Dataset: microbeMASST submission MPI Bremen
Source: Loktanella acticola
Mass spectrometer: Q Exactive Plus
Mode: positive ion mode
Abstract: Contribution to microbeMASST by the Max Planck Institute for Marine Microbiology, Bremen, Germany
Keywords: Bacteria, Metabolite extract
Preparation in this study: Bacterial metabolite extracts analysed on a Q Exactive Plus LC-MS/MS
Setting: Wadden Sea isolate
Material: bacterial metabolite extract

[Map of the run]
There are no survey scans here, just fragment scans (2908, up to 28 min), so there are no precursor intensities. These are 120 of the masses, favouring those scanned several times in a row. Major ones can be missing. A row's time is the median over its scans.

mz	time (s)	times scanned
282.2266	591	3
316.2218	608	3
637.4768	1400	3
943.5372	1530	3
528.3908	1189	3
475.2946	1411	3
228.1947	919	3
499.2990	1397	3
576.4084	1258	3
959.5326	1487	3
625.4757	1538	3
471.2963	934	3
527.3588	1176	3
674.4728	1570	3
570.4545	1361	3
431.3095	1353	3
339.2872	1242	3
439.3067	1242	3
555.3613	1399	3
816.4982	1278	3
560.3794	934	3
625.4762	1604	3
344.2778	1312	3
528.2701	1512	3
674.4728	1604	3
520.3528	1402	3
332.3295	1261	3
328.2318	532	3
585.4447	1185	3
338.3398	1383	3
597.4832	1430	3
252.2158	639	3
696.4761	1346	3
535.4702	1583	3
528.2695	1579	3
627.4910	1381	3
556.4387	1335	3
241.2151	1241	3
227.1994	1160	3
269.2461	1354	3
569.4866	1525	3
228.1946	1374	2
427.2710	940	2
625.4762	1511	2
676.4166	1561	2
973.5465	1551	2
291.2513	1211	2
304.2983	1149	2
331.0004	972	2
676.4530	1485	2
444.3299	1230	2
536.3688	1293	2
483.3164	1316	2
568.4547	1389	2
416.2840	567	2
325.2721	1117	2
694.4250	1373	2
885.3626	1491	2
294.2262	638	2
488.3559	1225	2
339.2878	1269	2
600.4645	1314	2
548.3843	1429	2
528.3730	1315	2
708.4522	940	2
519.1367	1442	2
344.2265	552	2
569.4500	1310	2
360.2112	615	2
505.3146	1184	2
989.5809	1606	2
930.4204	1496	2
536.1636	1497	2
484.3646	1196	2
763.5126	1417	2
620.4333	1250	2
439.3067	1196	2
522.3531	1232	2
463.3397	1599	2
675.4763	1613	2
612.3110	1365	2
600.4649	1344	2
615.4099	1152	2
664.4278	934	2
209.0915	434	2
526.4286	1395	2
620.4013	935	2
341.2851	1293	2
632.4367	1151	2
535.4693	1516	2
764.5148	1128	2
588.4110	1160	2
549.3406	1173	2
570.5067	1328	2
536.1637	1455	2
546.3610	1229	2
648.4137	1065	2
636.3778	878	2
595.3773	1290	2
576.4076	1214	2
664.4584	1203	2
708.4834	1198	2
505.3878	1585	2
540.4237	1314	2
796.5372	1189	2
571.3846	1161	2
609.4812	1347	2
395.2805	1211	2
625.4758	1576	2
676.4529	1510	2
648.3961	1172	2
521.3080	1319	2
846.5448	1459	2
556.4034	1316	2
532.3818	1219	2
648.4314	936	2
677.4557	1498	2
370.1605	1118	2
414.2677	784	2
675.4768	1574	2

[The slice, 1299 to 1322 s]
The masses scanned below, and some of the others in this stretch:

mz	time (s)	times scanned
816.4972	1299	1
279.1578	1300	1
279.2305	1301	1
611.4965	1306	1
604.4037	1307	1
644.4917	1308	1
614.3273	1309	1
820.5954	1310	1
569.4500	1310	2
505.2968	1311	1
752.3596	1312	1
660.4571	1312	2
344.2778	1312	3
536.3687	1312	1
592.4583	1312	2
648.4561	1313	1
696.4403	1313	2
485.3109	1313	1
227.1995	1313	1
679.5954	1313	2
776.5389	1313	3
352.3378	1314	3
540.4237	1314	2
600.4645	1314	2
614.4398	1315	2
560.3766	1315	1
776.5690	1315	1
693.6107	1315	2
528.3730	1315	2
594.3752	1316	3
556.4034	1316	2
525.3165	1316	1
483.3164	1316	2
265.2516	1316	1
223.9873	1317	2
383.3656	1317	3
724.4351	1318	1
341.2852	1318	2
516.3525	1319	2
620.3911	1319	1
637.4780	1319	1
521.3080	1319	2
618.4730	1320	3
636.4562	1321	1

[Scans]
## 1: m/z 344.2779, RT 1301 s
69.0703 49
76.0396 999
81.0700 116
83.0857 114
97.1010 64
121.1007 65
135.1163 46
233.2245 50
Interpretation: Composition C19H38NO4+; not identified further. Estimated probability 1.00. Likely class: Carboxylic acids and derivatives.
Peaks: m/z 69.0703 C5H9+; m/z 76.0396 C2H6NO2+; m/z 81.0700 C6H9+; m/z 83.0857 C6H11+; m/z 97.1010 C7H13+; m/z 121.1007 C9H13+; m/z 135.1163 C10H15+

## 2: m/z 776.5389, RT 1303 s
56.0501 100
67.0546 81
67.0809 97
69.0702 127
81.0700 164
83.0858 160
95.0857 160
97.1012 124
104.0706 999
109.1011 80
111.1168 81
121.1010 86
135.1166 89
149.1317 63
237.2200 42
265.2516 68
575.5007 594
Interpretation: Low-mass fragments fit 149.1317 C11H17+, 135.1166 C10H15+, 121.1010 C9H13+, 111.1168 C8H15+, 109.1011 C8H13+, 104.0706 C4H10NO2+, 97.1012 C7H13+, 95.0857 C7H11+, 83.0858 C6H11+, 81.0700 C6H9+, 69.0702 C5H9+, 67.0546 C5H7+.

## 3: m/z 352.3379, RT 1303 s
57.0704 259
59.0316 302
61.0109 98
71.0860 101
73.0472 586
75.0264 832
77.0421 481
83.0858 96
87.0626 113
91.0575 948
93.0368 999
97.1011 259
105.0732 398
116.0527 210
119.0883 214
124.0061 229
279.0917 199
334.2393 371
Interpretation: Low-mass fragments fit 97.1011 C7H13+, 83.0858 C6H11+, 71.0860 C5H11+, 57.0704 C4H9+.

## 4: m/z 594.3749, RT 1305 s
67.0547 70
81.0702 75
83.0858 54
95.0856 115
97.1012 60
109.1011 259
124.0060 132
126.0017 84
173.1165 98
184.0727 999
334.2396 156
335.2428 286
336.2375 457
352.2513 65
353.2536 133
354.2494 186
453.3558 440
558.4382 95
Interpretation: Composition C29H57NO9P+; not identified further. Estimated probability 0.93.
Peaks: m/z 67.0547 C5H7+; m/z 81.0702 C6H9+; m/z 83.0858 C6H11+; m/z 95.0856 C7H11+; m/z 97.1012 C7H13+; m/z 109.1011 C8H13+; m/z 173.1165 C9H17O3+; m/z 184.0727 C5H15NO4P+; m/z 335.2428 C17H35O6+; m/z 336.2375 C16H34NO6+; m/z 453.3558 C27H49O5+

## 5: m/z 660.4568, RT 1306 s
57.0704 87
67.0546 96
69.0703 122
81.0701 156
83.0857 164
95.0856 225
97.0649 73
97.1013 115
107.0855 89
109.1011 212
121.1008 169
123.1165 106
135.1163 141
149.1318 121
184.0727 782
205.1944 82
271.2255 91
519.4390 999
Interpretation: Composition C35H67NO8P+; not identified further. Estimated probability 1.00.
Peaks: m/z 57.0704 C4H9+; m/z 67.0546 C5H7+; m/z 69.0703 C5H9+; m/z 81.0701 C6H9+; m/z 83.0857 C6H11+; m/z 95.0856 C7H11+; m/z 97.0649 C6H9O+; m/z 97.1013 C7H13+; m/z 107.0855 C8H11+; m/z 109.1011 C8H13+; m/z 121.1008 C9H13+; m/z 123.1165 C9H15+; m/z 135.1163 C10H15+; m/z 149.1318 C11H17+; m/z 184.0727 C5H15NO4P+; m/z 205.1944 C15H25+; m/z 271.2255 C16H31O3+; m/z 519.4390 C33H59O4+

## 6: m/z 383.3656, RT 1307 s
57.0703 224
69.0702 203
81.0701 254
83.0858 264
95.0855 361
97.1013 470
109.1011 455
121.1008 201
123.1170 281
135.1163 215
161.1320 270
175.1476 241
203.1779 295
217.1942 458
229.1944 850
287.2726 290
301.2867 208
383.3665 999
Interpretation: Composition C28H47+; not identified further. Estimated probability 0.97.
Peaks: m/z 57.0703 C4H9+; m/z 69.0702 C5H9+; m/z 81.0701 C6H9+; m/z 83.0858 C6H11+; m/z 95.0855 C7H11+; m/z 97.1013 C7H13+; m/z 109.1011 C8H13+; m/z 121.1008 C9H13+; m/z 123.1170 C9H15+; m/z 135.1163 C10H15+; m/z 161.1320 C12H17+; m/z 175.1476 C13H19+; m/z 217.1942 C16H25+; m/z 229.1944 C17H25+; m/z 287.2726 C21H35+ (C7H12 lost); m/z 383.3665 C28H47+ (precursor)

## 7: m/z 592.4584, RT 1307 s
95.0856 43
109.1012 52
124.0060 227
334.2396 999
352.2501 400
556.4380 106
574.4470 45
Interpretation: Ion C32H66NO6S+, likely [M+H]+ of C32H65NO6S; structure open. Estimated probability 0.96. Likely class: Fatty Acyls.
Structure candidates for C32H65NO6S [M+H]+, most likely first: CC(C)CCCCCCCCCCCC(O)C(CS(=O)(=O)O)NC(=O)C(O)CCCCCCCCCCC(C)C 23%; CCCCCCCCCCCCCCC(O)C(CS(=O)(=O)O)NC(=O)C(O)CCCCCCCCCCCCC 3%; something else 74%
Peaks: m/z 95.0856 C7H11+; m/z 109.1012 C8H13+; m/z 124.0060 C2H6NO3S+; m/z 334.2396 C17H36NO3S+; m/z 352.2501 C17H38NO4S+; m/z 556.4380 C32H62NO4S+ (2 H2O lost); m/z 574.4470 C32H64NO5S+ (H2O lost)

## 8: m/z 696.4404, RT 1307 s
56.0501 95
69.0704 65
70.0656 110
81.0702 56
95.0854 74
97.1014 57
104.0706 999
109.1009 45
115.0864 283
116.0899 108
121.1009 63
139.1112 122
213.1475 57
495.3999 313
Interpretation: Ranked ion formulas (unconfirmed): C36H62N3O10+, score 0.11. Low-mass fragments fit 139.1112 C9H15O+, 121.1009 C9H13+, 115.0864 C5H11N2O+, 104.0706 C4H10NO2+, 97.1014 C7H13+, 95.0854 C7H11+, 81.0702 C6H9+, 70.0656 C4H8N+, 69.0704 C5H9+.

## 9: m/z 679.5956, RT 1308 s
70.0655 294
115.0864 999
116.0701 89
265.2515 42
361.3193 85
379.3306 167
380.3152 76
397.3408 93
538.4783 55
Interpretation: Ion C41H79N2O5+, likely [M+H]+ of C41H78N2O5; structure open. Estimated probability 0.98. Likely class: Carboxylic acids and derivatives.
Structure candidates for C41H78N2O5 [M+H]+, most likely first: CCCCCCCCC=CCCCCCCCC(=O)OC(CCCCCCCCCCCCCCC)CC(=O)NC(CCCN)C(=O)O (in silico) 13%; CCCCCCCCC=CCCCCCCCC(=O)OC(CCCCCCCCC)CCCCCCCC(=O)NC(CCCN)C(=O)O 6%; CCCCCCCCC=CCCCCCCCC(=O)OC(CCCCCC)CCCCCCCCCCC(=O)NC(CCCN)C(=O)O (in silico) 3%; something else 78%
Peaks: m/z 70.0655 C4H8N+; m/z 115.0864 C5H11N2O+; m/z 116.0701 C5H10NO2+; m/z 265.2515 C18H33O+; m/z 379.3306 C23H43N2O2+; m/z 380.3152 C23H42NO3+; m/z 397.3408 C23H45N2O3+

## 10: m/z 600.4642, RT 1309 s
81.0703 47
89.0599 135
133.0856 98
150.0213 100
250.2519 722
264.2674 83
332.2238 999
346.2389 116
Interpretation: Composition C34H66NO5S+; not identified further. Estimated probability 0.91.
Structure candidates, most likely first: Flavocristamide A, CC(C)CCCCCCCCCC=CC(O)C(CS(=O)(=O)O)NC(=O)CC(O)CCCCCCCCCCCC(C)C as [M+H-H2O]+ 19%; CCCCCCCC=CCCCCCCCC(=O)NC(CS(=O)(=O)O)C(O)C=CCCCCCCCCCCCC as [M+H]+ 5%; something else 76%
Peaks: m/z 81.0703 C6H9+; m/z 150.0213 C4H8NO3S+; m/z 250.2519 C17H32N+; m/z 264.2674 C18H34N+; m/z 332.2238 C17H34NO3S+

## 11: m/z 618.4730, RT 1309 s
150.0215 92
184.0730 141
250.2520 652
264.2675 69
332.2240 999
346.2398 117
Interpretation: Tentatively Flavocristamide A, CC(C)CCCCCCCCCC=CC(O)C(CS(=O)(=O)O)NC(=O)CC(O)CCCCCCCCCCCC(C)C or a related isomer (C34H67NO6S, [M+H]+). Estimated probability 0.52. Likely class: Fatty Acyls.
Structure candidates for C34H67NO6S [M+H]+, most likely first: Flavocristamide A, CC(C)CCCCCCCCCC=CC(O)C(CS(=O)(=O)O)NC(=O)CC(O)CCCCCCCCCCCC(C)C 43%; CCCCCCCCCCCCC=CC(O)C(CS(=O)(=O)O)NC(=O)C(O)CCCCCCCCCCCCCCC 5%; something else 52%
Peaks: m/z 150.0215 C4H8NO3S+; m/z 250.2520 C17H32N+; m/z 264.2675 C18H34N+; m/z 332.2240 C17H34NO3S+; m/z 346.2398 C18H36NO3S+

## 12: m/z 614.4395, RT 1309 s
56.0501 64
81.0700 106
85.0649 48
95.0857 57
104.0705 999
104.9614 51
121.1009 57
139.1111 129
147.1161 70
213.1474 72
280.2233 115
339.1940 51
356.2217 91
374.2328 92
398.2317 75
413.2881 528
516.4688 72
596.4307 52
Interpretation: Ion C32H65NNaO6S+, likely [M+Na]+ of C32H65NO6S; structure open. Estimated probability 0.88. Likely class: Fatty Acyls. This ion alone may not settle the call.
Peaks: m/z 56.0501 C3H6N+; m/z 81.0700 C6H9+; m/z 85.0649 C5H9O+; m/z 95.0857 C7H11+; m/z 104.0705 C4H10NO2+; m/z 104.9614 H2NaO3S+; m/z 121.1009 C9H13+; m/z 139.1111 C9H15O+; m/z 147.1161 C11H15+; m/z 213.1474 C12H21O3+; m/z 280.2233 C15H31NNaO2+; m/z 356.2217 C17H35NNaO3S+; m/z 374.2328 C17H37NNaO4S+; m/z 398.2317 C19H37NNaO4S+; m/z 413.2881 C21H42NaO6+; m/z 596.4307 C32H63NNaO5S+ (H2O lost)

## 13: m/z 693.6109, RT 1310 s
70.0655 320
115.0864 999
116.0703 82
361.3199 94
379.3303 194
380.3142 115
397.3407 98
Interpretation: Ion C42H81N2O5+, likely [M+H]+ of C42H80N2O5; structure open. Estimated probability 0.98. Likely class: Carboxylic acids and derivatives.
Structure candidates for C42H80N2O5 [M+H]+, most likely first: CCCCCCCCCCCCCCCC(CC(=O)NC(CCCN)C(=O)O)OC(=O)CCCCCCCCCC1CC1CCCCCC 24%; CCCCCCCCCC=CCCCCCCCC(=O)OC(CCCCCCCCC)CCCCCCCC(=O)NC(CCCN)C(=O)O 3%; CCCCCCCCC=CCCCCCCCCC(=O)OC(CCCCCCCCCCCCCCC)CC(=O)NC(CCCN)C(=O)O (in silico) 3%; something else 70%
Peaks: m/z 70.0655 C4H8N+; m/z 115.0864 C5H11N2O+; m/z 116.0703 C5H10NO2+; m/z 361.3199 C23H41N2O+; m/z 379.3303 C23H43N2O2+; m/z 380.3142 C23H42NO3+; m/z 397.3407 C23H45N2O3+

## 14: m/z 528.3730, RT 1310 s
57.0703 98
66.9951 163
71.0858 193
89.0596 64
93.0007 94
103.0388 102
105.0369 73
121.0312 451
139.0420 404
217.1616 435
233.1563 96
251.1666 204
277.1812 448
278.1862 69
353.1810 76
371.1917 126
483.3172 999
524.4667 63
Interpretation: Tentative composition C26H58NO5S2+. Estimated probability 0.61.
Structure candidates for C26H54O5S2 [M+NH4]+, most likely first: CCCCCCCCCCS(=O)CCOCCOCCS(=O)(=O)CCCCCCCCCC (in silico) 19%; something else 81%
Peaks: m/z 57.0703 C4H9+; m/z 71.0858 C5H11+; m/z 93.0007 C2H5O2S+; m/z 103.0388 C4H7O3+; m/z 105.0369 C4H9OS+; m/z 121.0312 C4H9O2S+; m/z 139.0420 C4H11O3S+; m/z 217.1616 C12H25OS+; m/z 233.1563 C12H25O2S+; m/z 251.1666 C12H27O3S+; m/z 371.1917 C16H35O5S2+; m/z 483.3172 C24H51O5S2+ (C2H7N lost)

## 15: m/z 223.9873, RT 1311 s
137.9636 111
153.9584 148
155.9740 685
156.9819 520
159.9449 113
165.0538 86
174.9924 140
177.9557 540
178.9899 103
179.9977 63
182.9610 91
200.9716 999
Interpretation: Reads as inorganic or metal-containing ion. Estimated probability 0.80.

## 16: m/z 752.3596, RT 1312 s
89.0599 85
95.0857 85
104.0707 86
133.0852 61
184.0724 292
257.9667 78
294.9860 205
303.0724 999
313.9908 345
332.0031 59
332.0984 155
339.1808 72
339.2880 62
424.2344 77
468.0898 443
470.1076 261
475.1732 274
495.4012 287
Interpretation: Low-mass fragments fit 104.0707 C4H10NO2+, 95.0857 C7H11+, 89.0599 C4H9O2+.

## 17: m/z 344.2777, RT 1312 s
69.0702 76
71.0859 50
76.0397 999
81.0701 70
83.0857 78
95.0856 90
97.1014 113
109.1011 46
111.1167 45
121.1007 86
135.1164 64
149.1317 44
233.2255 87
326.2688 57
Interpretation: Composition C19H38NO4+; not identified further. Estimated probability 1.00.
Peaks: m/z 69.0702 C5H9+; m/z 71.0859 C5H11+; m/z 76.0397 C2H6NO2+; m/z 81.0701 C6H9+; m/z 83.0857 C6H11+; m/z 95.0856 C7H11+; m/z 97.1014 C7H13+; m/z 109.1011 C8H13+; m/z 111.1167 C8H15+; m/z 121.1007 C9H13+; m/z 135.1164 C10H15+; m/z 149.1317 C11H17+; m/z 233.2255 C17H29+; m/z 326.2688 C19H36NO3+ (H2O lost)

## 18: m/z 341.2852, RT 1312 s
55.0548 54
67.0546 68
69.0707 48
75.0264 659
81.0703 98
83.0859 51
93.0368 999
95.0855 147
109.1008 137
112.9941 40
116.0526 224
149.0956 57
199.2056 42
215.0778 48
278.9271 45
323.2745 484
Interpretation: Low-mass fragments fit 149.0956 C10H13O+, 109.1008 C8H13+, 95.0855 C7H11+, 83.0859 C6H11+, 81.0703 C6H9+, 67.0546 C5H7+.

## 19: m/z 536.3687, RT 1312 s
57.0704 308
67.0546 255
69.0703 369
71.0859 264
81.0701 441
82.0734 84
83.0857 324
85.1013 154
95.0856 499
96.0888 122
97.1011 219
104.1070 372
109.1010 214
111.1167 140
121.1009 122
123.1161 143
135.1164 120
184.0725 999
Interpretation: [M+H]+ of LPC 19:1, C27H54NO7P (rule-based lipid annotation). The chain is known only by its carbons and double bonds.
Peaks: m/z 57.0704 C4H9+; m/z 67.0546 C5H7+; m/z 69.0703 C5H9+; m/z 71.0859 C5H11+; m/z 81.0701 C6H9+; m/z 83.0857 C6H11+; m/z 85.1013 C6H13+; m/z 95.0856 C7H11+; m/z 97.1011 C7H13+; m/z 104.1070 C5H14NO+; m/z 109.1010 C8H13+; m/z 111.1167 C8H15+; m/z 121.1009 C9H13+; m/z 123.1161 C9H15+; m/z 135.1164 C10H15+; m/z 184.0725 C5H15NO4P+

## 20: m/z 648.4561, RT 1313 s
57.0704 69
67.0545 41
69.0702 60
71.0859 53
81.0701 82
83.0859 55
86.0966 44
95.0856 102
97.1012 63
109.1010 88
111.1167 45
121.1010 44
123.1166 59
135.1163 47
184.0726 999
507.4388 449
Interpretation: Composition C34H67NO8P+; not identified further. Estimated probability 1.00. Likely class: Glycerophospholipids.
Peaks: m/z 57.0704 C4H9+; m/z 67.0545 C5H7+; m/z 69.0702 C5H9+; m/z 71.0859 C5H11+; m/z 81.0701 C6H9+; m/z 83.0859 C6H11+; m/z 86.0966 C5H12N+; m/z 95.0856 C7H11+; m/z 97.1012 C7H13+; m/z 109.1010 C8H13+; m/z 111.1167 C8H15+; m/z 121.1010 C9H13+; m/z 123.1166 C9H15+; m/z 135.1163 C10H15+; m/z 184.0726 C5H15NO4P+; m/z 507.4388 C32H59O4+

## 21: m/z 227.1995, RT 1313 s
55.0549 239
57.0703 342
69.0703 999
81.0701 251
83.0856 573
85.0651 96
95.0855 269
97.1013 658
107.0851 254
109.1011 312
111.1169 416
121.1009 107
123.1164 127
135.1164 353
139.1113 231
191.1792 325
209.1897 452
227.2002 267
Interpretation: Composition C14H27O2+; not identified further. Estimated probability 1.00.
Peaks: m/z 55.0549 C4H7+; m/z 57.0703 C4H9+; m/z 69.0703 C5H9+; m/z 81.0701 C6H9+; m/z 83.0856 C6H11+; m/z 85.0651 C5H9O+; m/z 95.0855 C7H11+; m/z 97.1013 C7H13+; m/z 107.0851 C8H11+; m/z 109.1011 C8H13+; m/z 111.1169 C8H15+; m/z 121.1009 C9H13+; m/z 123.1164 C9H15+; m/z 139.1113 C9H15O+ (C5H12O lost); m/z 191.1792 C14H23+ (2 H2O lost); m/z 209.1897 C14H25O+ (H2O lost); m/z 227.2002 C14H27O2+ (precursor)

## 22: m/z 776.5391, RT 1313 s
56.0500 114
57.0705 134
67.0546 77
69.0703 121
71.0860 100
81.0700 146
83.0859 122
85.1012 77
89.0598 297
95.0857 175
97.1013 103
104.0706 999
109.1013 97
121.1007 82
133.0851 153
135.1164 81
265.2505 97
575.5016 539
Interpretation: Low-mass fragments fit 135.1164 C10H15+, 121.1007 C9H13+, 109.1013 C8H13+, 104.0706 C4H10NO2+, 97.1013 C7H13+, 95.0857 C7H11+, 89.0598 C4H9O2+, 85.1012 C6H13+, 83.0859 C6H11+, 81.0700 C6H9+, 71.0860 C5H11+, 69.0703 C5H9+, 67.0546 C5H7+. Often a marker: 89.0598 (polyethylene glycol unit); isomers are possible.

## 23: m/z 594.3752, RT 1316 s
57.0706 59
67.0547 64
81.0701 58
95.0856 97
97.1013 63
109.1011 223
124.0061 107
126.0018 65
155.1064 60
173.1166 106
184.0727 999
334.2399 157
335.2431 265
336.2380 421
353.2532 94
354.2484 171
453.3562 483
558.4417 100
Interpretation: Composition C29H57NO9P+; not identified further. Estimated probability 0.93.
Peaks: m/z 57.0706 C4H9+; m/z 67.0547 C5H7+; m/z 81.0701 C6H9+; m/z 95.0856 C7H11+; m/z 97.1013 C7H13+; m/z 109.1011 C8H13+; m/z 155.1064 C9H15O2+; m/z 173.1166 C9H17O3+; m/z 184.0727 C5H15NO4P+; m/z 335.2431 C17H35O6+; m/z 336.2380 C16H34NO6+; m/z 453.3562 C27H49O5+

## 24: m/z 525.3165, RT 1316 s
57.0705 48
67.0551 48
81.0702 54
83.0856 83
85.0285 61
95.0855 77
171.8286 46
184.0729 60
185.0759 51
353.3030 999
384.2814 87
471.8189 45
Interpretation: Ranked ion formulas (unconfirmed): C30H46NaO6+, score 0.12. Low-mass fragments fit 95.0855 C7H11+, 85.0285 C4H5O2+, 83.0856 C6H11+, 81.0702 C6H9+.

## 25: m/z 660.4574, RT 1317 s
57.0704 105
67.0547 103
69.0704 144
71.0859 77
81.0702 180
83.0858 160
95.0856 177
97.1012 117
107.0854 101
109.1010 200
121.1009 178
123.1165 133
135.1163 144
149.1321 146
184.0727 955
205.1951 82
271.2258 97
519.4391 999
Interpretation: Composition C35H67NO8P+; not identified further. Estimated probability 1.00.
Peaks: m/z 57.0704 C4H9+; m/z 67.0547 C5H7+; m/z 69.0704 C5H9+; m/z 71.0859 C5H11+; m/z 81.0702 C6H9+; m/z 83.0858 C6H11+; m/z 95.0856 C7H11+; m/z 97.1012 C7H13+; m/z 107.0854 C8H11+; m/z 109.1010 C8H13+; m/z 121.1009 C9H13+; m/z 123.1165 C9H15+; m/z 135.1163 C10H15+; m/z 149.1321 C11H17+; m/z 184.0727 C5H15NO4P+; m/z 205.1951 C15H25+; m/z 271.2258 C16H31O3+; m/z 519.4391 C33H59O4+

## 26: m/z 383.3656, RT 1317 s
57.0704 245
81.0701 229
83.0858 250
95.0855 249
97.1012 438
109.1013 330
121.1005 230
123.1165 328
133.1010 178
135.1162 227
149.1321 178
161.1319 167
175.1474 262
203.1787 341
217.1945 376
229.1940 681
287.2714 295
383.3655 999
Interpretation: Composition C28H47+; not identified further. Estimated probability 0.97.
Peaks: m/z 57.0704 C4H9+; m/z 81.0701 C6H9+; m/z 83.0858 C6H11+; m/z 95.0855 C7H11+; m/z 97.1012 C7H13+; m/z 109.1013 C8H13+; m/z 121.1005 C9H13+; m/z 123.1165 C9H15+; m/z 133.1010 C10H13+; m/z 135.1162 C10H15+; m/z 149.1321 C11H17+; m/z 161.1319 C12H17+; m/z 175.1474 C13H19+; m/z 203.1787 C15H23+; m/z 217.1945 C16H25+; m/z 229.1940 C17H25+; m/z 383.3655 C28H47+ (precursor)

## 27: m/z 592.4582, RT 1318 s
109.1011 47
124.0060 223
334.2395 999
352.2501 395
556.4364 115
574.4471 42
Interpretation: Ion C32H66NO6S+, likely [M+H]+ of C32H65NO6S; structure open. Estimated probability 0.96.
Structure candidates for C32H65NO6S [M+H]+, most likely first: CC(C)CCCCCCCCCCCC(O)C(CS(=O)(=O)O)NC(=O)C(O)CCCCCCCCCCC(C)C 23%; CCCCCCCCCCCCCCC(O)C(CS(=O)(=O)O)NC(=O)C(O)CCCCCCCCCCCCC 3%; something else 74%
Peaks: m/z 109.1011 C8H13+; m/z 124.0060 C2H6NO3S+; m/z 334.2395 C17H36NO3S+; m/z 352.2501 C17H38NO4S+; m/z 556.4364 C32H62NO4S+ (2 H2O lost); m/z 574.4471 C32H64NO5S+ (H2O lost)

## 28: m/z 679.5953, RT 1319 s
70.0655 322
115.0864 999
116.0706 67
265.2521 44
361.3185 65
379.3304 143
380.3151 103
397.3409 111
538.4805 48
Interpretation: Ion C41H79N2O5+, likely [M+H]+ of C41H78N2O5; structure open. Estimated probability 0.98. Likely class: Carboxylic acids and derivatives.
Structure candidates for C41H78N2O5 [M+H]+, most likely first: CCCCCCCCC=CCCCCCCCC(=O)OC(CCCCCCCCCCCCCCC)CC(=O)NC(CCCN)C(=O)O (in silico) 13%; CCCCCCCCC=CCCCCCCCC(=O)OC(CCCCCCCCC)CCCCCCCC(=O)NC(CCCN)C(=O)O 6%; CCCCCCCCC=CCCCCCCCC(=O)OC(CCCCCC)CCCCCCCCCCC(=O)NC(CCCN)C(=O)O (in silico) 3%; something else 78%
Peaks: m/z 70.0655 C4H8N+; m/z 115.0864 C5H11N2O+; m/z 116.0706 C5H10NO2+; m/z 265.2521 C18H33O+; m/z 379.3304 C23H43N2O2+; m/z 380.3151 C23H42NO3+; m/z 397.3409 C23H45N2O3+; m/z 538.4805 C33H64NO4+

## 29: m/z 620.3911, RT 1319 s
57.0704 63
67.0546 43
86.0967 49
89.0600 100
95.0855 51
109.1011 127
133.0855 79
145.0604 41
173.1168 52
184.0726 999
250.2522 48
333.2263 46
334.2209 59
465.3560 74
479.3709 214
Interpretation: Composition C31H59NO9P+; not identified further. Estimated probability 0.96.
Peaks: m/z 57.0704 C4H9+; m/z 67.0546 C5H7+; m/z 86.0967 C5H12N+; m/z 95.0855 C7H11+; m/z 109.1011 C8H13+; m/z 173.1168 C9H17O3+; m/z 184.0726 C5H15NO4P+; m/z 250.2522 C17H32N+; m/z 333.2263 C17H33O6+; m/z 334.2209 C16H32NO6+; m/z 465.3560 C28H49O5+; m/z 479.3709 C29H51O5+

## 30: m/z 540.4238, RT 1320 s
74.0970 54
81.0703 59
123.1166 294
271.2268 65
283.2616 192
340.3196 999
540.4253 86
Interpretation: Ion C31H58NO6+, likely [M+H]+ of C31H57NO6; structure open. Estimated probability 0.91. Likely class: Fatty Acyls.
Structure candidates for C31H57NO6 [M+H]+, most likely first: CCCCCCCCCCCCCCCC(=O)OCCN1C(C)(C)CC(OC(=O)CCC(=O)O)CC1(C)C (in silico) 22%; something else 78%
Peaks: m/z 74.0970 C4H12N+; m/z 81.0703 C6H9+; m/z 123.1166 C9H15+; m/z 271.2268 C16H31O3+; m/z 283.2616 C18H35O2+; m/z 340.3196 C21H42NO2+; m/z 540.4253 C31H58NO6+ (precursor)

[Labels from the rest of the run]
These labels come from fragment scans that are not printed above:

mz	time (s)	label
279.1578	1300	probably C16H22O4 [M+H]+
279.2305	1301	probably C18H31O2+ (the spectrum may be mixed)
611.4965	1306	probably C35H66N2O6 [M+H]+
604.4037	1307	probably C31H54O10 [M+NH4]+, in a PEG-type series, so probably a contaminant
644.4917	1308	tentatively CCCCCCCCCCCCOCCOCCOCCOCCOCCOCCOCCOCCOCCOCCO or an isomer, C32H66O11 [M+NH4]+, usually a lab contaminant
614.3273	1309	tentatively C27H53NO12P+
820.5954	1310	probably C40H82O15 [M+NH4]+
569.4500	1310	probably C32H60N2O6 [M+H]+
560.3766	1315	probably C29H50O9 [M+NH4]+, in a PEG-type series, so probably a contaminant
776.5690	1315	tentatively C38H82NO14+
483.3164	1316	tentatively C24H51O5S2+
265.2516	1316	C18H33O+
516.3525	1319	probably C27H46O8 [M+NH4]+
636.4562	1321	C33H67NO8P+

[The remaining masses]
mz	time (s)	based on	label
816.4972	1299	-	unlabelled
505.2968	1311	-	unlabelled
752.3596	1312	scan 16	unlabelled
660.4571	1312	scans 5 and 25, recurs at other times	C35H67NO8P+ (perhaps background, or a peak's tail)
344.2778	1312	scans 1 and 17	C19H38NO4+
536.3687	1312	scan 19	LPC 19:1, C27H54NO7P [M+H]+
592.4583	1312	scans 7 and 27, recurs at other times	probably C32H65NO6S [M+H]+ (perhaps background, or a peak's tail)
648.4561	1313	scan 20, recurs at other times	C34H67NO8P+ (perhaps background, or a peak's tail)
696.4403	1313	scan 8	unlabelled
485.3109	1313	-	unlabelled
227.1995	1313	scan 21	C14H27O2+
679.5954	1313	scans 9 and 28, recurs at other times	probably C41H78N2O5 [M+H]+ (perhaps background, or a peak's tail)
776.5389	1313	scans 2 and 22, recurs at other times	unlabelled (perhaps background, or a peak's tail)
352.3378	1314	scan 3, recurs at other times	unlabelled (perhaps background, or a peak's tail)
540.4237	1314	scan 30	probably C31H57NO6 [M+H]+
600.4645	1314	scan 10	C34H66NO5S+, in a PEG-type series, so probably a contaminant
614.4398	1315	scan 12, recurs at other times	probably C32H65NO6S [M+Na]+ (perhaps background, or a peak's tail)
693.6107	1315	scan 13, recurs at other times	probably C42H80N2O5 [M+H]+ (perhaps background, or a peak's tail)
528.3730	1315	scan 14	tentatively C26H58NO5S2+
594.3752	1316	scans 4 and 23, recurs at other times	C29H57NO9P+ (perhaps background, or a peak's tail)
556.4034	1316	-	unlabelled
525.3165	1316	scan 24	unlabelled
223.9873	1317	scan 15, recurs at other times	probably an inorganic or metal-containing ion (perhaps background, or a peak's tail)
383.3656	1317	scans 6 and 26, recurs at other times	C28H47+ (perhaps background, or a peak's tail)
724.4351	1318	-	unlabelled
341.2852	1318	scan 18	unlabelled
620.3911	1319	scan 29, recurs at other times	C31H59NO9P+ (perhaps background, or a peak's tail)
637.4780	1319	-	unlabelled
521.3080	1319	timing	probably [M+Na]+ of the molecule that gives 516.3525 (C27H46O8)
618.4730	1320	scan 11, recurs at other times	tentatively Flavocristamide A or an isomer, C34H67NO6S [M+H]+ (perhaps background, or a peak's tail)

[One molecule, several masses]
- At 1319 s, 2 masses probably come from one molecule, C27H46O8: 516.3525 [M+NH4]+ and 521.3080 [M+Na]+.